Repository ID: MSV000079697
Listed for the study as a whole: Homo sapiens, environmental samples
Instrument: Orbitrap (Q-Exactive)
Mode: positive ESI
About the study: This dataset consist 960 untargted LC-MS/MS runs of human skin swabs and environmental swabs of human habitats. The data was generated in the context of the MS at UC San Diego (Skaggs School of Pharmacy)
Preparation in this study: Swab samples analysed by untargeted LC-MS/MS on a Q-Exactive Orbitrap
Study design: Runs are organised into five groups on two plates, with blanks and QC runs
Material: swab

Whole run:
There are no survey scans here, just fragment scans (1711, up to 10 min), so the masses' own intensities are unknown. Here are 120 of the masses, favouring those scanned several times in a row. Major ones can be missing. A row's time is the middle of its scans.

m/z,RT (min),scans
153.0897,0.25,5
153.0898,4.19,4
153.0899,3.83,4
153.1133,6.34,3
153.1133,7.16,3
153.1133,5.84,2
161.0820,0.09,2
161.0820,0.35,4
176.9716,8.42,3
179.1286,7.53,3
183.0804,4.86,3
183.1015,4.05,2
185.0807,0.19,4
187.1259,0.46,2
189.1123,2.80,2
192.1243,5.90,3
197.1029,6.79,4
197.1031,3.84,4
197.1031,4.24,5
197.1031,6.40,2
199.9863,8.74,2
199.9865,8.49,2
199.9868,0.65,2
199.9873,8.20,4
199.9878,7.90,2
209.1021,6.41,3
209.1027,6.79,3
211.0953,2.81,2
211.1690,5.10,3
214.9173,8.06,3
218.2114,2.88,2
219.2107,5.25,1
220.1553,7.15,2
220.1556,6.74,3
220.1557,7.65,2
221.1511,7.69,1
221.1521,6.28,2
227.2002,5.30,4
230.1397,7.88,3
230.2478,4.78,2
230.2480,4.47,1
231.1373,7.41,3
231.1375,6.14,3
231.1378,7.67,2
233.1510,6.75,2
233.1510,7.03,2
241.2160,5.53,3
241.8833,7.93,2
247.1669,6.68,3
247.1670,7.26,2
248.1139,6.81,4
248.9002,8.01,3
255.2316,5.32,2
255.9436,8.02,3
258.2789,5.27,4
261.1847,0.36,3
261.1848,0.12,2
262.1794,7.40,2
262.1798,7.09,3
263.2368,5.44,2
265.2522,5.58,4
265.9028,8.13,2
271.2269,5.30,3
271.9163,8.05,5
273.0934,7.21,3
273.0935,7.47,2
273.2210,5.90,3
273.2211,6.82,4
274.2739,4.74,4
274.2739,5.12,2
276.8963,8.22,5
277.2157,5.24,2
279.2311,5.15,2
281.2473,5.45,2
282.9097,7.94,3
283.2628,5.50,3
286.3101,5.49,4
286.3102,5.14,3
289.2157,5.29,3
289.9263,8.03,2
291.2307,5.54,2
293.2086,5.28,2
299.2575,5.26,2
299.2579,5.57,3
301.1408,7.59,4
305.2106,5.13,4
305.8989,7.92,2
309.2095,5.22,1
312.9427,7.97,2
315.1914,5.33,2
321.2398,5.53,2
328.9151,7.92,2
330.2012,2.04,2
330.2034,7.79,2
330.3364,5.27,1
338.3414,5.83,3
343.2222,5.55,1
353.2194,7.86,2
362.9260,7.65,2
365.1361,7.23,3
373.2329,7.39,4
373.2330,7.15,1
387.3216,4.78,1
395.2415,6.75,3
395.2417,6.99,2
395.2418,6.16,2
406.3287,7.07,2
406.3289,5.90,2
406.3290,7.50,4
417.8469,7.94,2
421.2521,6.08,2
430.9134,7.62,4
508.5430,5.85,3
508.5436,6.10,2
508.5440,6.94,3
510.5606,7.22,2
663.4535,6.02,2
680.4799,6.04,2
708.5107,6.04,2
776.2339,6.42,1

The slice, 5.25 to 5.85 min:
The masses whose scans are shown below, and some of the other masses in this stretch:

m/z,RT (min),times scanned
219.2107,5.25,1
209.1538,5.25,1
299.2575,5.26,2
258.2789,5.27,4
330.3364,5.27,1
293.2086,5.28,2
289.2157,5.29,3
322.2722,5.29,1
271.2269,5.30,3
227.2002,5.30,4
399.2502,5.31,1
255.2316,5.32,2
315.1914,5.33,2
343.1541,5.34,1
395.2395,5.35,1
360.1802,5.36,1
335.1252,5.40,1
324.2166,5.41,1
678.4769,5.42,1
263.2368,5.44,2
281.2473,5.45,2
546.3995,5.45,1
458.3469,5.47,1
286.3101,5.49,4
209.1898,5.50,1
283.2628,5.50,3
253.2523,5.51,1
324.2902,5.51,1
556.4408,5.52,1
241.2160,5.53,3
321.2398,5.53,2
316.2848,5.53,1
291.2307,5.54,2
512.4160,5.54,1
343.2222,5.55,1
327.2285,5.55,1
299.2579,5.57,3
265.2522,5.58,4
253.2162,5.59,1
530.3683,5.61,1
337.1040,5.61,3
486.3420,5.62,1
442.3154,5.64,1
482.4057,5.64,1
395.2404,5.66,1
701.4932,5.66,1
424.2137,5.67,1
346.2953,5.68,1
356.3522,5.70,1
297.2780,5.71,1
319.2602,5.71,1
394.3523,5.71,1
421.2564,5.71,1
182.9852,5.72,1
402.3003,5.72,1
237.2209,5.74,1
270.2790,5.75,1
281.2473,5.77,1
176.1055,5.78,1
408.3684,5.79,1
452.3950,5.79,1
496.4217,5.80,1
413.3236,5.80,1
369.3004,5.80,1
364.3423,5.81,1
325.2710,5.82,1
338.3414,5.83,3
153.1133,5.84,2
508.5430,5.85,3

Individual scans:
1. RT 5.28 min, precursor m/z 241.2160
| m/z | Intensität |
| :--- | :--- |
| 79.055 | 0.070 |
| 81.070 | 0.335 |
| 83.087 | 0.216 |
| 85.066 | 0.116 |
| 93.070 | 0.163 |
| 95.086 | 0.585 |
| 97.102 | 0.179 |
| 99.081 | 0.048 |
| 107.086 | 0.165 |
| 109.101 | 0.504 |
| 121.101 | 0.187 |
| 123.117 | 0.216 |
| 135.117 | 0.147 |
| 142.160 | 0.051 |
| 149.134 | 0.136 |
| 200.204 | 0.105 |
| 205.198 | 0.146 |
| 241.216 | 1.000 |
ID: Likely formula C15H28O2 ([M+H]+, ion C15H29O2+). Estimated probability 0.87.
Peak formulas, by exact mass: 241.216 C15H29O2+ precursor | 123.117 C9H15+ | 121.101 C9H13+ | 109.101 C8H13+ | 107.086 C8H11+ | 99.081 C6H11O+ | 97.102 C7H13+ | 95.086 C7H11+ | 93.070 C7H9+ | 81.070 C6H9+ | 79.055 C6H7+

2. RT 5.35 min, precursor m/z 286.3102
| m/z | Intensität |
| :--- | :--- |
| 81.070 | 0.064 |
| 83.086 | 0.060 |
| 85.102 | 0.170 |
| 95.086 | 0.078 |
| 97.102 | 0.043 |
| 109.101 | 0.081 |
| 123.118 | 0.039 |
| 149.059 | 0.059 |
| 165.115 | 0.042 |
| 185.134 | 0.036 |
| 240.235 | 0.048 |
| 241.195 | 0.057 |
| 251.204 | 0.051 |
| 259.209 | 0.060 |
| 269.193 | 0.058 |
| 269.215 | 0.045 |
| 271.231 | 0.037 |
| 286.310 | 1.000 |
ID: Tentative composition C18H40NO+.

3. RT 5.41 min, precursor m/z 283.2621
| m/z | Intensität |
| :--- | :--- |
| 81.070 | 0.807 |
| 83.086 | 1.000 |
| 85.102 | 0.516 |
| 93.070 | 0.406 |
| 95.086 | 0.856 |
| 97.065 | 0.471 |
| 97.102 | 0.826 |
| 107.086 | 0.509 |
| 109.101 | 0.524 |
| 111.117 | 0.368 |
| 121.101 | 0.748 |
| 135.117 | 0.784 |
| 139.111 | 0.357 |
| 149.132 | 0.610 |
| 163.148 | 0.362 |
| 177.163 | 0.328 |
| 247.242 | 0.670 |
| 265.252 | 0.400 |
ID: Likely formula C18H34O2 ([M+H]+, ion C18H35O2+). Estimated probability 0.87. Likely class: Fatty Acyls.
Peak formulas, by exact mass: 265.252 C18H33O+ | 247.242 C18H31+ | 149.132 C11H17+ | 139.111 C9H15O+ | 135.117 C10H15+ | 121.101 C9H13+ | 111.117 C8H15+ | 109.101 C8H13+ | 107.086 C8H11+ | 97.102 C7H13+ | 97.065 C6H9O+ | 95.086 C7H11+ | 93.070 C7H9+ | 85.102 C6H13+ | 83.086 C6H11+ | 81.070 C6H9+

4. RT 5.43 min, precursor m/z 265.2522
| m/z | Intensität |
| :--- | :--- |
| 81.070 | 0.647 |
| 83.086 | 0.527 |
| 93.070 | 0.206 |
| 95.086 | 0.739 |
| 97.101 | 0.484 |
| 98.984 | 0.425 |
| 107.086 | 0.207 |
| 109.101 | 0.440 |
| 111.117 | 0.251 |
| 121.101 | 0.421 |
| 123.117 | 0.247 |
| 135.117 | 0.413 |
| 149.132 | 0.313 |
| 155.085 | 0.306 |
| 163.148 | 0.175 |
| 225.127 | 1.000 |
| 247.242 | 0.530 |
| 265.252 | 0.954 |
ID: Comes out with scan 3, and together they fit one molecule, C18H34O2, as [M+H]+ there and [M+H-H2O]+ here. That would make the ion C18H33O+.
Peak formulas, by exact mass: 265.252 C18H33O+ precursor | 247.242 C18H31+ | 163.148 C12H19+ | 149.132 C11H17+ | 135.117 C10H15+ | 123.117 C9H15+ | 121.101 C9H13+ | 111.117 C8H15+ | 109.101 C8H13+ | 107.086 C8H11+ | 97.101 C7H13+ | 95.086 C7H11+ | 93.070 C7H9+ | 83.086 C6H11+ | 81.070 C6H9+

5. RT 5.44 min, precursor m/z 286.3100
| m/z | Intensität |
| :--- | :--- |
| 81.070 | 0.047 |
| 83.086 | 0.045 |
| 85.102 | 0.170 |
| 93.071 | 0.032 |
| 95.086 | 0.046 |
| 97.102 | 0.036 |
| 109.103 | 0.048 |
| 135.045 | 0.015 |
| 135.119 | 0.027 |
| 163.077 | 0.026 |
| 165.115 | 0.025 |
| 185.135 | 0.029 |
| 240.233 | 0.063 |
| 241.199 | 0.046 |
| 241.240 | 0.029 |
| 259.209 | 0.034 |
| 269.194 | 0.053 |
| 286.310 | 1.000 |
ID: Tentative composition C18H40NO+.

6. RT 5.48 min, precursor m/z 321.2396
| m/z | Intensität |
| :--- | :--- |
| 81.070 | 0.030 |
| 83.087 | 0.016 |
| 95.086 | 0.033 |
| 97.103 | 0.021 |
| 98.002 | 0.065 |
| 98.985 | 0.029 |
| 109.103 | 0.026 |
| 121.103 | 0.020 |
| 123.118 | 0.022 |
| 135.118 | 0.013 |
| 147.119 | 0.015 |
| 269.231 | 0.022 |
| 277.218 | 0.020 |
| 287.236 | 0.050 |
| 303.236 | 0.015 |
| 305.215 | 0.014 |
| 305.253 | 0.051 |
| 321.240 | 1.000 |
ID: Likely formula C18H34O3 ([M+Na]+, ion C18H34NaO3+).

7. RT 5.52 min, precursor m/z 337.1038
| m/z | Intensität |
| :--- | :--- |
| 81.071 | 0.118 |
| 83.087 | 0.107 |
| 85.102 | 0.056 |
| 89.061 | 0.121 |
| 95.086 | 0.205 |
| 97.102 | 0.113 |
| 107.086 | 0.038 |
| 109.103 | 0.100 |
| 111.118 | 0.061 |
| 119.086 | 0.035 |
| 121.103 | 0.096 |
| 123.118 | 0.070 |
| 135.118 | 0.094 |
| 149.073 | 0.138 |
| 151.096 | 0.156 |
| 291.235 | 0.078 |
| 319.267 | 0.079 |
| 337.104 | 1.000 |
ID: Tentative composition C18H18NaO5+. This scan alone may not settle the call.

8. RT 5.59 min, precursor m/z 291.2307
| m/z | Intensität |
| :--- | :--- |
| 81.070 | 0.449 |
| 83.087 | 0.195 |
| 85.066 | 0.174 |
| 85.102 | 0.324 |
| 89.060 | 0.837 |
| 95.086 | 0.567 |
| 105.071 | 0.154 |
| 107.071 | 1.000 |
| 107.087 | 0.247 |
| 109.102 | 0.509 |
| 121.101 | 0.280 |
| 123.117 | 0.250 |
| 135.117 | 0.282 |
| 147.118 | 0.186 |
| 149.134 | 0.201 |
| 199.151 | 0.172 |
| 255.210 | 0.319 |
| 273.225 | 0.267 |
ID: Precursor loses 2 H2O to 255.210. Low-mass fragments fit 135.117 C10H15+, 123.117 C9H15+, 121.101 C9H13+, 109.102 C8H13+, 95.086 C7H11+, 89.060 C4H9O2+, 81.070 C6H9+.

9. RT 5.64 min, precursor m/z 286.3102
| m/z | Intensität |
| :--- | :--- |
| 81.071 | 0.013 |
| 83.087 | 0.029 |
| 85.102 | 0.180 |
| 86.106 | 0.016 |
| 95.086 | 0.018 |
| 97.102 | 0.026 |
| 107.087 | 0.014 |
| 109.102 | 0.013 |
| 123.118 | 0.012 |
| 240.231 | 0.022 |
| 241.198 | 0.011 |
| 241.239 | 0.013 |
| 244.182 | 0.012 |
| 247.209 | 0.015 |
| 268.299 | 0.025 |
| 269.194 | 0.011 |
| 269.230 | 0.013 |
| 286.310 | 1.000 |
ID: Tentative composition C18H40NO+. This scan alone may not settle the call. Estimated probability 0.74.
Peak formulas, by exact mass: 286.310 C18H40NO+ precursor | 97.102 C7H13+ | 95.086 C7H11+ | 85.102 C6H13+

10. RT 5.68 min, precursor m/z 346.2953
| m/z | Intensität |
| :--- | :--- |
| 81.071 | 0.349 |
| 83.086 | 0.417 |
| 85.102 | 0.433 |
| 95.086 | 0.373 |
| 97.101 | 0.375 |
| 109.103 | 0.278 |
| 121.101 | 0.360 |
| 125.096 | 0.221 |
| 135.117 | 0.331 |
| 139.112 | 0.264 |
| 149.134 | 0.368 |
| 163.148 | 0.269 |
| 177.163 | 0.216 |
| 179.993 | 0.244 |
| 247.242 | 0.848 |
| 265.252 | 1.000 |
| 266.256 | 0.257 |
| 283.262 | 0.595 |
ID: Likely formula C19H36O4 ([M+NH4]+, ion C19H40NO4+). Estimated probability 0.97. Likely class: Fatty Acyls.
Peak formulas, by exact mass: 247.242 C18H31+ | 177.163 C13H21+ | 163.148 C12H19+ | 139.112 C9H15O+ | 135.117 C10H15+ | 125.096 C8H13O+ | 121.101 C9H13+ | 97.101 C7H13+ | 95.086 C7H11+ | 85.102 C6H13+ | 83.086 C6H11+

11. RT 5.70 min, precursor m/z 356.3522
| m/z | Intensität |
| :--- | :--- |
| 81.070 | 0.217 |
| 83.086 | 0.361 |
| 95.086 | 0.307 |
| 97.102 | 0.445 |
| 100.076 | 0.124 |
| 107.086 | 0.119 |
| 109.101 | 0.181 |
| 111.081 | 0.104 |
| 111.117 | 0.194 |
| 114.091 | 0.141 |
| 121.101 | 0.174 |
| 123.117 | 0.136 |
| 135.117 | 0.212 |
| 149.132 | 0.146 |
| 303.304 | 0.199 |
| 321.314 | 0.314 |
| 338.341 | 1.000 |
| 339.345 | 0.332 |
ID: Likely formula C22H45NO2 ([M+H]+, ion C22H46NO2+). Estimated probability 0.89. Likely class: Fatty Acyls.
Peak formulas, by exact mass: 149.132 C11H17+ | 135.117 C10H15+ | 123.117 C9H15+ | 121.101 C9H13+ | 114.091 C6H12NO+ | 111.117 C8H15+ | 111.081 C7H11O+ | 109.101 C8H13+ | 107.086 C8H11+ | 100.076 C5H10NO+ | 97.102 C7H13+ | 95.086 C7H11+ | 83.086 C6H11+ | 81.070 C6H9+

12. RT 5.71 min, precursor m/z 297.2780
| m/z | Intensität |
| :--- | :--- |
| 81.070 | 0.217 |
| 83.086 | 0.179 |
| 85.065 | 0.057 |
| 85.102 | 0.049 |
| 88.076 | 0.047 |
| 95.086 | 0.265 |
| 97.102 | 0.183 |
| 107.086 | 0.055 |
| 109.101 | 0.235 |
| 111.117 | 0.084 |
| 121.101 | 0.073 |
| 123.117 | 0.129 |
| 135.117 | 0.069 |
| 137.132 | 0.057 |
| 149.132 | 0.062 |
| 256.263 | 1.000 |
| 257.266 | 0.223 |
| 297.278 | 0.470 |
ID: Likely formula C19H36O2 ([M+H]+, ion C19H37O2+).

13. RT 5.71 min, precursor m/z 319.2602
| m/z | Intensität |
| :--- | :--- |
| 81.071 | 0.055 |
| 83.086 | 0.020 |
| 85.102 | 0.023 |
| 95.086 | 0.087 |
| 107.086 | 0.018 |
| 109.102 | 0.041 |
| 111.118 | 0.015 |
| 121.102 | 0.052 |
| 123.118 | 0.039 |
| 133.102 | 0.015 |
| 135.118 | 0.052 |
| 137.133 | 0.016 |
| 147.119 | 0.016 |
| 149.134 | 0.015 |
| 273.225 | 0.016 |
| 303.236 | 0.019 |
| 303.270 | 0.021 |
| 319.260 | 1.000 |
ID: Comes out with scan 12, and the two masses fit one molecule, C19H36O2, as [M+H]+ there and [M+Na]+ here. That would make the ion C19H36NaO2+.
Peak formulas, by exact mass: 319.260 C19H36NaO2+ precursor | 137.133 C10H17+ | 135.118 C10H15+ | 123.118 C9H15+ | 111.118 C8H15+ | 109.102 C8H13+ | 107.086 C8H11+ | 95.086 C7H11+ | 85.102 C6H13+ | 83.086 C6H11+

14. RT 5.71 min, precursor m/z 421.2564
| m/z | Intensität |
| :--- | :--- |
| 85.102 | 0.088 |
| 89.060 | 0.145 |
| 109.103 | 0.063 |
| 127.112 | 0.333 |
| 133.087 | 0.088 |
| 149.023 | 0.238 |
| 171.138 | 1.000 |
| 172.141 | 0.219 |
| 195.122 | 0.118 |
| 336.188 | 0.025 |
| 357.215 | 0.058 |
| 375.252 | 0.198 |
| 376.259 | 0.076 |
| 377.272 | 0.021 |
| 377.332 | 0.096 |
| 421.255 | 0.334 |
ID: Tentative composition C22H38NaO6+. Another ion of the same compound would help confirm this. Estimated probability 0.58.
Peak formulas, by exact mass: 421.255 C22H38NaO6+ precursor | 375.252 C21H36NaO4+ | 195.122 C8H19O5+ | 171.138 C10H19O2+ | 149.023 C8H5O3+ | 127.112 C8H15O+

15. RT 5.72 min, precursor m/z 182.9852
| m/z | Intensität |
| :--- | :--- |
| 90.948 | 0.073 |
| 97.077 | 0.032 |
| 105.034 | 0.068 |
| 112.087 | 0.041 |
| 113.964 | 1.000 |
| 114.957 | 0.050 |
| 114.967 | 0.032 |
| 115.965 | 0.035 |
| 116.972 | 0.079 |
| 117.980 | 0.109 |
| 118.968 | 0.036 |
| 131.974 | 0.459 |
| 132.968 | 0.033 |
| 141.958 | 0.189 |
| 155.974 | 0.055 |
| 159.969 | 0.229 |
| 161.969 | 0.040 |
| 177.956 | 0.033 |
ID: Likely inorganic or metal-containing ion. Estimated probability 0.80.

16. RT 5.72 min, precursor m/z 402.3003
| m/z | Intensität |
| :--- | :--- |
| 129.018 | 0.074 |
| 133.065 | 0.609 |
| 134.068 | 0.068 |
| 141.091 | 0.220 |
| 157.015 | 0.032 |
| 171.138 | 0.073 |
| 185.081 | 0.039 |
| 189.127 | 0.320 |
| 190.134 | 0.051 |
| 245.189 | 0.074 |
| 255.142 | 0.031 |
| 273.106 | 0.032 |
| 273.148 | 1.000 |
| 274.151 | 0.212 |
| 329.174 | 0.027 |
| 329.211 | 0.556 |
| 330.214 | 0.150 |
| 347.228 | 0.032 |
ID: Low-mass fragments fit 171.138 C10H19O2+, 141.091 C8H13O2+, 129.018 C5H5O4+.

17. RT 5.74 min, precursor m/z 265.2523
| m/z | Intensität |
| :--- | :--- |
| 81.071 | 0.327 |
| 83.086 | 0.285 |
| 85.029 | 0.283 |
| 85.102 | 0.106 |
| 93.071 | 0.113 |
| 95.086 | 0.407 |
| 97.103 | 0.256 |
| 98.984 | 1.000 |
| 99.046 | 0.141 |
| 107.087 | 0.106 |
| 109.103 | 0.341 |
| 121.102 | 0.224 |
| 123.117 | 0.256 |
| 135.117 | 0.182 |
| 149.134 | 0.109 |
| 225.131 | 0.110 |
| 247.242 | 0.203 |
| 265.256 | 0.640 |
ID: This mass peaks at the same time as that of scan 3, and the two masses fit one molecule, C18H34O2, as [M+H]+ there and [M+H-H2O]+ here. Going by this scan only: Precursor loses H2O to 247.242. Low-mass fragments fit 135.117 C10H15+, 123.117 C9H15+, 121.102 C9H13+, 95.086 C7H11+, 83.086 C6H11+.

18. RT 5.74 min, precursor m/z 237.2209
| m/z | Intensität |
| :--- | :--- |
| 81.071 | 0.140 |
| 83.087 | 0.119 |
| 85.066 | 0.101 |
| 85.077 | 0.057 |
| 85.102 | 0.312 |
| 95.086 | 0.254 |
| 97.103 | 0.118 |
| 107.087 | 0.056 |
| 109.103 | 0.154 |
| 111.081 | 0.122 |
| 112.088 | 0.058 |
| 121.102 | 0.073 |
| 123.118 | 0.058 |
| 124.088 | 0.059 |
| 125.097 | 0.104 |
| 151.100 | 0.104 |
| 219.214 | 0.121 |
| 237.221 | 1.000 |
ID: Ion formula C16H29O+; adduct and structure open.

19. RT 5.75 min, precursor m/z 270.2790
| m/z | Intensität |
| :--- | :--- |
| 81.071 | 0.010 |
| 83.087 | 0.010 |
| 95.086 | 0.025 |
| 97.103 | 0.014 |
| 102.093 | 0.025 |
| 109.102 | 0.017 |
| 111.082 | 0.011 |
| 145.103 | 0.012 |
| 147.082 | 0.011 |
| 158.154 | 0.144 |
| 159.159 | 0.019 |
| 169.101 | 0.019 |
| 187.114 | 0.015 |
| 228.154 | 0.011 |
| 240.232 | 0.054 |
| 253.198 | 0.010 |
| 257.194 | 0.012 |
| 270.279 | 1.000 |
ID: [M+H]+ of C17H35NO; a weak lead is amylamine-C12:0, CCCCCCCCCCCC(=O)NCCCCC or something close to it. Estimated probability 0.50.
Peak formulas, by exact mass: 270.279 C17H36NO+ precursor | 240.232 C15H30NO+ | 158.154 C9H20NO+ | 109.102 C8H13+ | 95.086 C7H11+

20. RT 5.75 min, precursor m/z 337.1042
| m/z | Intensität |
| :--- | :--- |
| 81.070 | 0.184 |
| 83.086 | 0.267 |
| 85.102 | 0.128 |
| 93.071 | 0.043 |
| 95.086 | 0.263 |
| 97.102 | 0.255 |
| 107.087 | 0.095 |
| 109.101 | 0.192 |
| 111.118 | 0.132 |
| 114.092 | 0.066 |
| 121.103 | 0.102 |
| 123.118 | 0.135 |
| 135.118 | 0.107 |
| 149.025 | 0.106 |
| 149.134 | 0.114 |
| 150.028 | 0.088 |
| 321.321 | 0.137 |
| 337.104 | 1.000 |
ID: Tentative composition C18H18NaO5+. This scan alone may not settle the call.

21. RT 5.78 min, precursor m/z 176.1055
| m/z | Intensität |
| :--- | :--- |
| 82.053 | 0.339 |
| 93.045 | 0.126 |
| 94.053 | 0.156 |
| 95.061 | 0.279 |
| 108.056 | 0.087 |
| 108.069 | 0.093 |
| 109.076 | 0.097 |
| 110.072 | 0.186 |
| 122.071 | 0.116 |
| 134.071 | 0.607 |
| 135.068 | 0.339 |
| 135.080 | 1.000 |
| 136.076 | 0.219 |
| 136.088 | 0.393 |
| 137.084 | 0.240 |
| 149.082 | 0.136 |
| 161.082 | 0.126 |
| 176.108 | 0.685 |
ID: Low-mass fragments fit 161.082 C8H9N4+, 149.082 C7H9N4+, 136.076 C8H10NO+, 135.080 C9H11O+, 134.071 C7H8N3+, 122.071 C6H8N3+, 110.072 C5H8N3+, 109.076 C6H9N2+, 108.056 C5H6N3+.

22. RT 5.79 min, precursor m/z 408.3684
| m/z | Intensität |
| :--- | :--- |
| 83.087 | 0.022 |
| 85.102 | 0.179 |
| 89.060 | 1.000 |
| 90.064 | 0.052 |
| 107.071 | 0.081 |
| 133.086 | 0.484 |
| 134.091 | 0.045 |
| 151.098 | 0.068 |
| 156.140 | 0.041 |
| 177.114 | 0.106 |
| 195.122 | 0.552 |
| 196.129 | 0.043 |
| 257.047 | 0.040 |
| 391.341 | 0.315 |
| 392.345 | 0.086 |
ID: [M+NH4]+ of C22H46O5; a weak lead is 2-[2-[2-(2-tetradecoxyethoxy)ethoxy]ethoxy]ethanol, CCCCCCCCCCCCCCOCCOCCOCCOCCO or something close to it. Estimated probability 0.69. Likely class: Organooxygen compounds.
Peak formulas, by exact mass: 391.341 C22H47O5+ | 195.122 C8H19O5+ | 107.071 C4H11O3+

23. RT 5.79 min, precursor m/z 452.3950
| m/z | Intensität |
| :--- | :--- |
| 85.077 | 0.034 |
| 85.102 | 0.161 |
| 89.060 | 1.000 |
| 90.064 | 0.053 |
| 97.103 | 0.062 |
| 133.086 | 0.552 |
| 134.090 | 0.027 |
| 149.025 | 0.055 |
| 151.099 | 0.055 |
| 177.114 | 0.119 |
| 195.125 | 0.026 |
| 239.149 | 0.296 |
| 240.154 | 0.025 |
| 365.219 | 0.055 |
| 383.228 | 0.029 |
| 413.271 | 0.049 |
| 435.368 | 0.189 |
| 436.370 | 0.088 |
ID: [M+NH4]+ of C24H50O6; a weak lead is CCCCCCCCCCCCCCOCCOCCOCCOCCOCCO or something close to it. Estimated probability 0.55. Likely class: Organooxygen compounds.
Peak formulas, by exact mass: 435.368 C24H51O6+ | 239.149 C10H23O6+ | 85.102 C6H13+

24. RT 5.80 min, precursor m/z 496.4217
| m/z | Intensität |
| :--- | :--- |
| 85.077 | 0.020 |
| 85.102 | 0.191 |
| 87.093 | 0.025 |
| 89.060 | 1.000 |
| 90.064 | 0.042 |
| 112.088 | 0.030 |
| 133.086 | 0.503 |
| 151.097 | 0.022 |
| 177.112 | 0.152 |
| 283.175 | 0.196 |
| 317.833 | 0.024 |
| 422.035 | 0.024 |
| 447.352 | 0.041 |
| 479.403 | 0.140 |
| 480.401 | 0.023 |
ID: [M+NH4]+ of C26H54O7; a weak lead is 3,6,9,12,15,18-Hexaoxadotriacontan-1-ol, CCCCCCCCCCCCCCOCCOCCOCCOCCOCCOCCO or something close to it. Estimated probability 0.56. Likely class: Organooxygen compounds.
Peak formulas, by exact mass: 283.175 C12H27O7+

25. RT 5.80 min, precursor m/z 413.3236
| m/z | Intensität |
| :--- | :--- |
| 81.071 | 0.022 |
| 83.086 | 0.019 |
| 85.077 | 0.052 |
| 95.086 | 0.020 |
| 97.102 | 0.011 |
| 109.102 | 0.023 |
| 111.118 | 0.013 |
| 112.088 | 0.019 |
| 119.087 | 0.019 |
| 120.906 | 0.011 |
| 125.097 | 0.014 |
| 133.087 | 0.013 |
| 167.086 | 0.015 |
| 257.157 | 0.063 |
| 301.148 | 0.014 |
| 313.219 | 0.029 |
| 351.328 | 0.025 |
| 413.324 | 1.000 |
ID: Comes out with scan 22, and together they fit one molecule, C22H46O5, as [M+NH4]+ there and [M+Na]+ here. The ion is then C22H46NaO5+.

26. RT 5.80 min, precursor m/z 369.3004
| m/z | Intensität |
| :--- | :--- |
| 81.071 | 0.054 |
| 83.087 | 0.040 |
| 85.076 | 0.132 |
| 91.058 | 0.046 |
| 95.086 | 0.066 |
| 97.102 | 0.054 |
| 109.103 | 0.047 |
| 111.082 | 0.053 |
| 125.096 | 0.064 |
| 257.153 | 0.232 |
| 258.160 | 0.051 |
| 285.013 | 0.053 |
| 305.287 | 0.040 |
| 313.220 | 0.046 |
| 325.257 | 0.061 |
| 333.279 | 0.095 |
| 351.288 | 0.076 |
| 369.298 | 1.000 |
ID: Low-mass fragments fit 125.096 C8H13O+, 95.086 C7H11+, 85.076 C4H9N2+.

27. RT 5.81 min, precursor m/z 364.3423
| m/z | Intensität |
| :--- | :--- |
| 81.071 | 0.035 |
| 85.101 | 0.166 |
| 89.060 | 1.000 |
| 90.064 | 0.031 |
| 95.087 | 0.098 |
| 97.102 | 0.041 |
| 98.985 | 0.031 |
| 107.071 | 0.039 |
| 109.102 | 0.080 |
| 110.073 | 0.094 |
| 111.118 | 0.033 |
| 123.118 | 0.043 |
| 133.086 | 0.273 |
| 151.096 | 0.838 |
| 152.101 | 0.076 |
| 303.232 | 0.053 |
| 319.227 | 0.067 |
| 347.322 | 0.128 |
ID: [M+NH4]+ of C20H42O4; a weak lead is 2-[2-(2-tetradecoxyethoxy)ethoxy]ethanol, CCCCCCCCCCCCCCOCCOCCOCCO or something close to it. Estimated probability 0.59. Likely class: Organooxygen compounds.
Peak formulas, by exact mass: 151.096 C6H15O4+ | 123.118 C9H15+ | 109.102 C8H13+ | 97.102 C7H13+ | 95.087 C7H11+ | 85.101 C6H13+

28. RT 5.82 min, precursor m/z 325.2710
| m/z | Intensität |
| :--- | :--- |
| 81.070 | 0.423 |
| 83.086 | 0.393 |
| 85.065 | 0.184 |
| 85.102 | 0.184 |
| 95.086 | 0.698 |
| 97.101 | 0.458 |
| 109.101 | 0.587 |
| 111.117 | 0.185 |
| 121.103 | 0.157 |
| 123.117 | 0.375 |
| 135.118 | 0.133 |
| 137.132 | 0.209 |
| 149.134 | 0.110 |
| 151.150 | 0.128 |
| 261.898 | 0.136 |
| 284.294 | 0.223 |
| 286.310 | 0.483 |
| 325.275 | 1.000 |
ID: Tentative composition C20H37O3+. Estimated probability 0.80.
Peak formulas, by exact mass: 325.275 C20H37O3+ precursor | 137.132 C10H17+ | 123.117 C9H15+ | 111.117 C8H15+ | 109.101 C8H13+ | 97.101 C7H13+ | 95.086 C7H11+ | 85.102 C6H13+ | 85.065 C5H9O+ | 83.086 C6H11+ | 81.070 C6H9+

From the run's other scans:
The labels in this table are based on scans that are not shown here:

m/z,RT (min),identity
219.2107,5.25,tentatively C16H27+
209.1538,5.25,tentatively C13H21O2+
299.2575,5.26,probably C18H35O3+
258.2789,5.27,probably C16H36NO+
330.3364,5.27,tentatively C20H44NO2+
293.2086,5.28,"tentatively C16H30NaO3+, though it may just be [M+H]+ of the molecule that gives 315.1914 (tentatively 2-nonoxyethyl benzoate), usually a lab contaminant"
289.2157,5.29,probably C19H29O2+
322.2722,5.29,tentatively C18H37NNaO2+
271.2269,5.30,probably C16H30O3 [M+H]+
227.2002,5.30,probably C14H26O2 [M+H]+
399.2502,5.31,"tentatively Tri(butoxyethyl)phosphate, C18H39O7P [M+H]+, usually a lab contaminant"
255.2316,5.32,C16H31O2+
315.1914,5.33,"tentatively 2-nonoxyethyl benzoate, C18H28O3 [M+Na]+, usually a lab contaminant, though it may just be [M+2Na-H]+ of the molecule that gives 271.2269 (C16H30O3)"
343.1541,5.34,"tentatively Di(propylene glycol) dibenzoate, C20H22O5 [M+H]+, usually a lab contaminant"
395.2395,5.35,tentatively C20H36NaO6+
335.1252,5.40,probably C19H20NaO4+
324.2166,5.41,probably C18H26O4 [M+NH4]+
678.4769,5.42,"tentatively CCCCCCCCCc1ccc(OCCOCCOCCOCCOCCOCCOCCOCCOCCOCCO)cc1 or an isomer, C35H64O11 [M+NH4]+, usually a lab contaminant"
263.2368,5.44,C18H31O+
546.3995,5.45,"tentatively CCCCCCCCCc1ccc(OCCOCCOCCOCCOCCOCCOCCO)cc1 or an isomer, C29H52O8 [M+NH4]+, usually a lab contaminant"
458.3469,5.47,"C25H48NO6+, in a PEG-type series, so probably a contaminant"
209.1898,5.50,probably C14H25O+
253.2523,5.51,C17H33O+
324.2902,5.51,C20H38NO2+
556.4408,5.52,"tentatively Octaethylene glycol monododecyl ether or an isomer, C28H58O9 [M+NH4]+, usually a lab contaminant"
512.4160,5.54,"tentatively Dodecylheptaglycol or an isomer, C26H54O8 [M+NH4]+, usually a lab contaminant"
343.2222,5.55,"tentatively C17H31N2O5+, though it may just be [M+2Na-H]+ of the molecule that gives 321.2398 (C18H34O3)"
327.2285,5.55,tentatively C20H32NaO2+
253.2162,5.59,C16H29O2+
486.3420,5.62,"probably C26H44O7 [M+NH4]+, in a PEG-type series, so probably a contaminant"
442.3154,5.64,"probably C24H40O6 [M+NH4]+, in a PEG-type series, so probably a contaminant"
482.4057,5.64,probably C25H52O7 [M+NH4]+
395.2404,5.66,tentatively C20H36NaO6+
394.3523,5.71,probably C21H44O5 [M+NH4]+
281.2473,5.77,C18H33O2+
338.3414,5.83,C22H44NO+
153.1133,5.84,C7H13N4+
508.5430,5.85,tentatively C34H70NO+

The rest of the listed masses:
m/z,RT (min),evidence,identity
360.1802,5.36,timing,"probably [M+NH4]+ of the molecule that gives 343.1541 (tentatively Di(propylene glycol) dibenzoate), usually a lab contaminant"
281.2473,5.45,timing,probably [M+H-H2O]+ of the molecule that gives 321.2398 (C18H34O3)
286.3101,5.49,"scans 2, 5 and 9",tentatively C18H40NO+
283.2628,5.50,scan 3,probably C18H34O2 [M+H]+
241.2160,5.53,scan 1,probably C15H28O2 [M+H]+
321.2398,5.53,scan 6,probably C18H34O3 [M+Na]+
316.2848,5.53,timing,probably [M+NH4]+ of the molecule that gives 321.2398 (C18H34O3)
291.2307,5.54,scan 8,no label
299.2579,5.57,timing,probably [M+H]+ of the molecule that gives 321.2398 (C18H34O3)
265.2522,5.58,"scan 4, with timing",probably [M+H-H2O]+ of the molecule that gives 283.2628 (C18H34O2)
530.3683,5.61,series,"likely a PEG-type polymer or detergent, in a series 44.026 Da apart in neutral mass"
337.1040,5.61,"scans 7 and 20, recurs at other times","tentatively C18H18NaO5+ (perhaps background, or a peak's tail)"
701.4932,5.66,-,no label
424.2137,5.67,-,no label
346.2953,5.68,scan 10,probably C19H36O4 [M+NH4]+
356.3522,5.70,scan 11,probably C22H45NO2 [M+H]+
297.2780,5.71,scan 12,probably C19H36O2 [M+H]+
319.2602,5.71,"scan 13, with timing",probably [M+Na]+ of the molecule that gives 297.2780 (C19H36O2)
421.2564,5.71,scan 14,tentatively C22H38NaO6+
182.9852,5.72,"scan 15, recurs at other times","probably an inorganic or metal-containing ion (perhaps background, or a peak's tail)"
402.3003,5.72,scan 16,no label
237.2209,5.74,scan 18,probably C16H29O+
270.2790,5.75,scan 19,"tentatively amylamine-C12:0 or an isomer, C17H35NO [M+H]+"
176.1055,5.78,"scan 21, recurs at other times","no label (perhaps background, or a peak's tail)"
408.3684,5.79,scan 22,"tentatively 2-[2-[2-(2-tetradecoxyethoxy)ethoxy]ethoxy]ethanol or an isomer, C22H46O5 [M+NH4]+, usually a lab contaminant"
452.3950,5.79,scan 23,"tentatively CCCCCCCCCCCCCCOCCOCCOCCOCCOCCO or an isomer, C24H50O6 [M+NH4]+, usually a lab contaminant"
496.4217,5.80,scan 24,"tentatively 3,6,9,12,15,18-Hexaoxadotriacontan-1-ol or an isomer, C26H54O7 [M+NH4]+, usually a lab contaminant"
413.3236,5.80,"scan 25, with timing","probably [M+Na]+ of the molecule that gives 408.3684 (C22H46O5), usually a lab contaminant"
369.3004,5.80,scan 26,no label
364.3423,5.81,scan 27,"tentatively 2-[2-(2-tetradecoxyethoxy)ethoxy]ethanol or an isomer, C20H42O4 [M+NH4]+, usually a lab contaminant"
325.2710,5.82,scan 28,tentatively C20H37O3+

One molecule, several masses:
- At 5.34 min, 2 masses probably come from one molecule, tentatively Di(propylene glycol) dibenzoate (C20H22O5), usually a lab contaminant: 343.1541 [M+H]+ and 360.1802 [M+NH4]+.
- At 5.50 min, 2 masses probably come from one molecule, C18H34O2: 283.2628 [M+H]+ and 265.2522 [M+H-H2O]+.
- At 5.53 min, 4 masses probably come from one molecule, C18H34O3: 321.2398 [M+Na]+, 299.2579 [M+H]+, 316.2848 [M+NH4]+ and 281.2473 [M+H-H2O]+.
- At 5.71 min, 2 masses probably come from one molecule, C19H36O2: 297.2780 [M+H]+ and 319.2602 [M+Na]+.
- At 5.79 min, 2 masses probably come from one molecule, tentatively 2-[2-[2-(2-tetradecoxyethoxy)ethoxy]ethoxy]ethanol or an isomer (C22H46O5), usually a lab contaminant: 408.3684 [M+NH4]+ and 413.3236 [M+Na]+.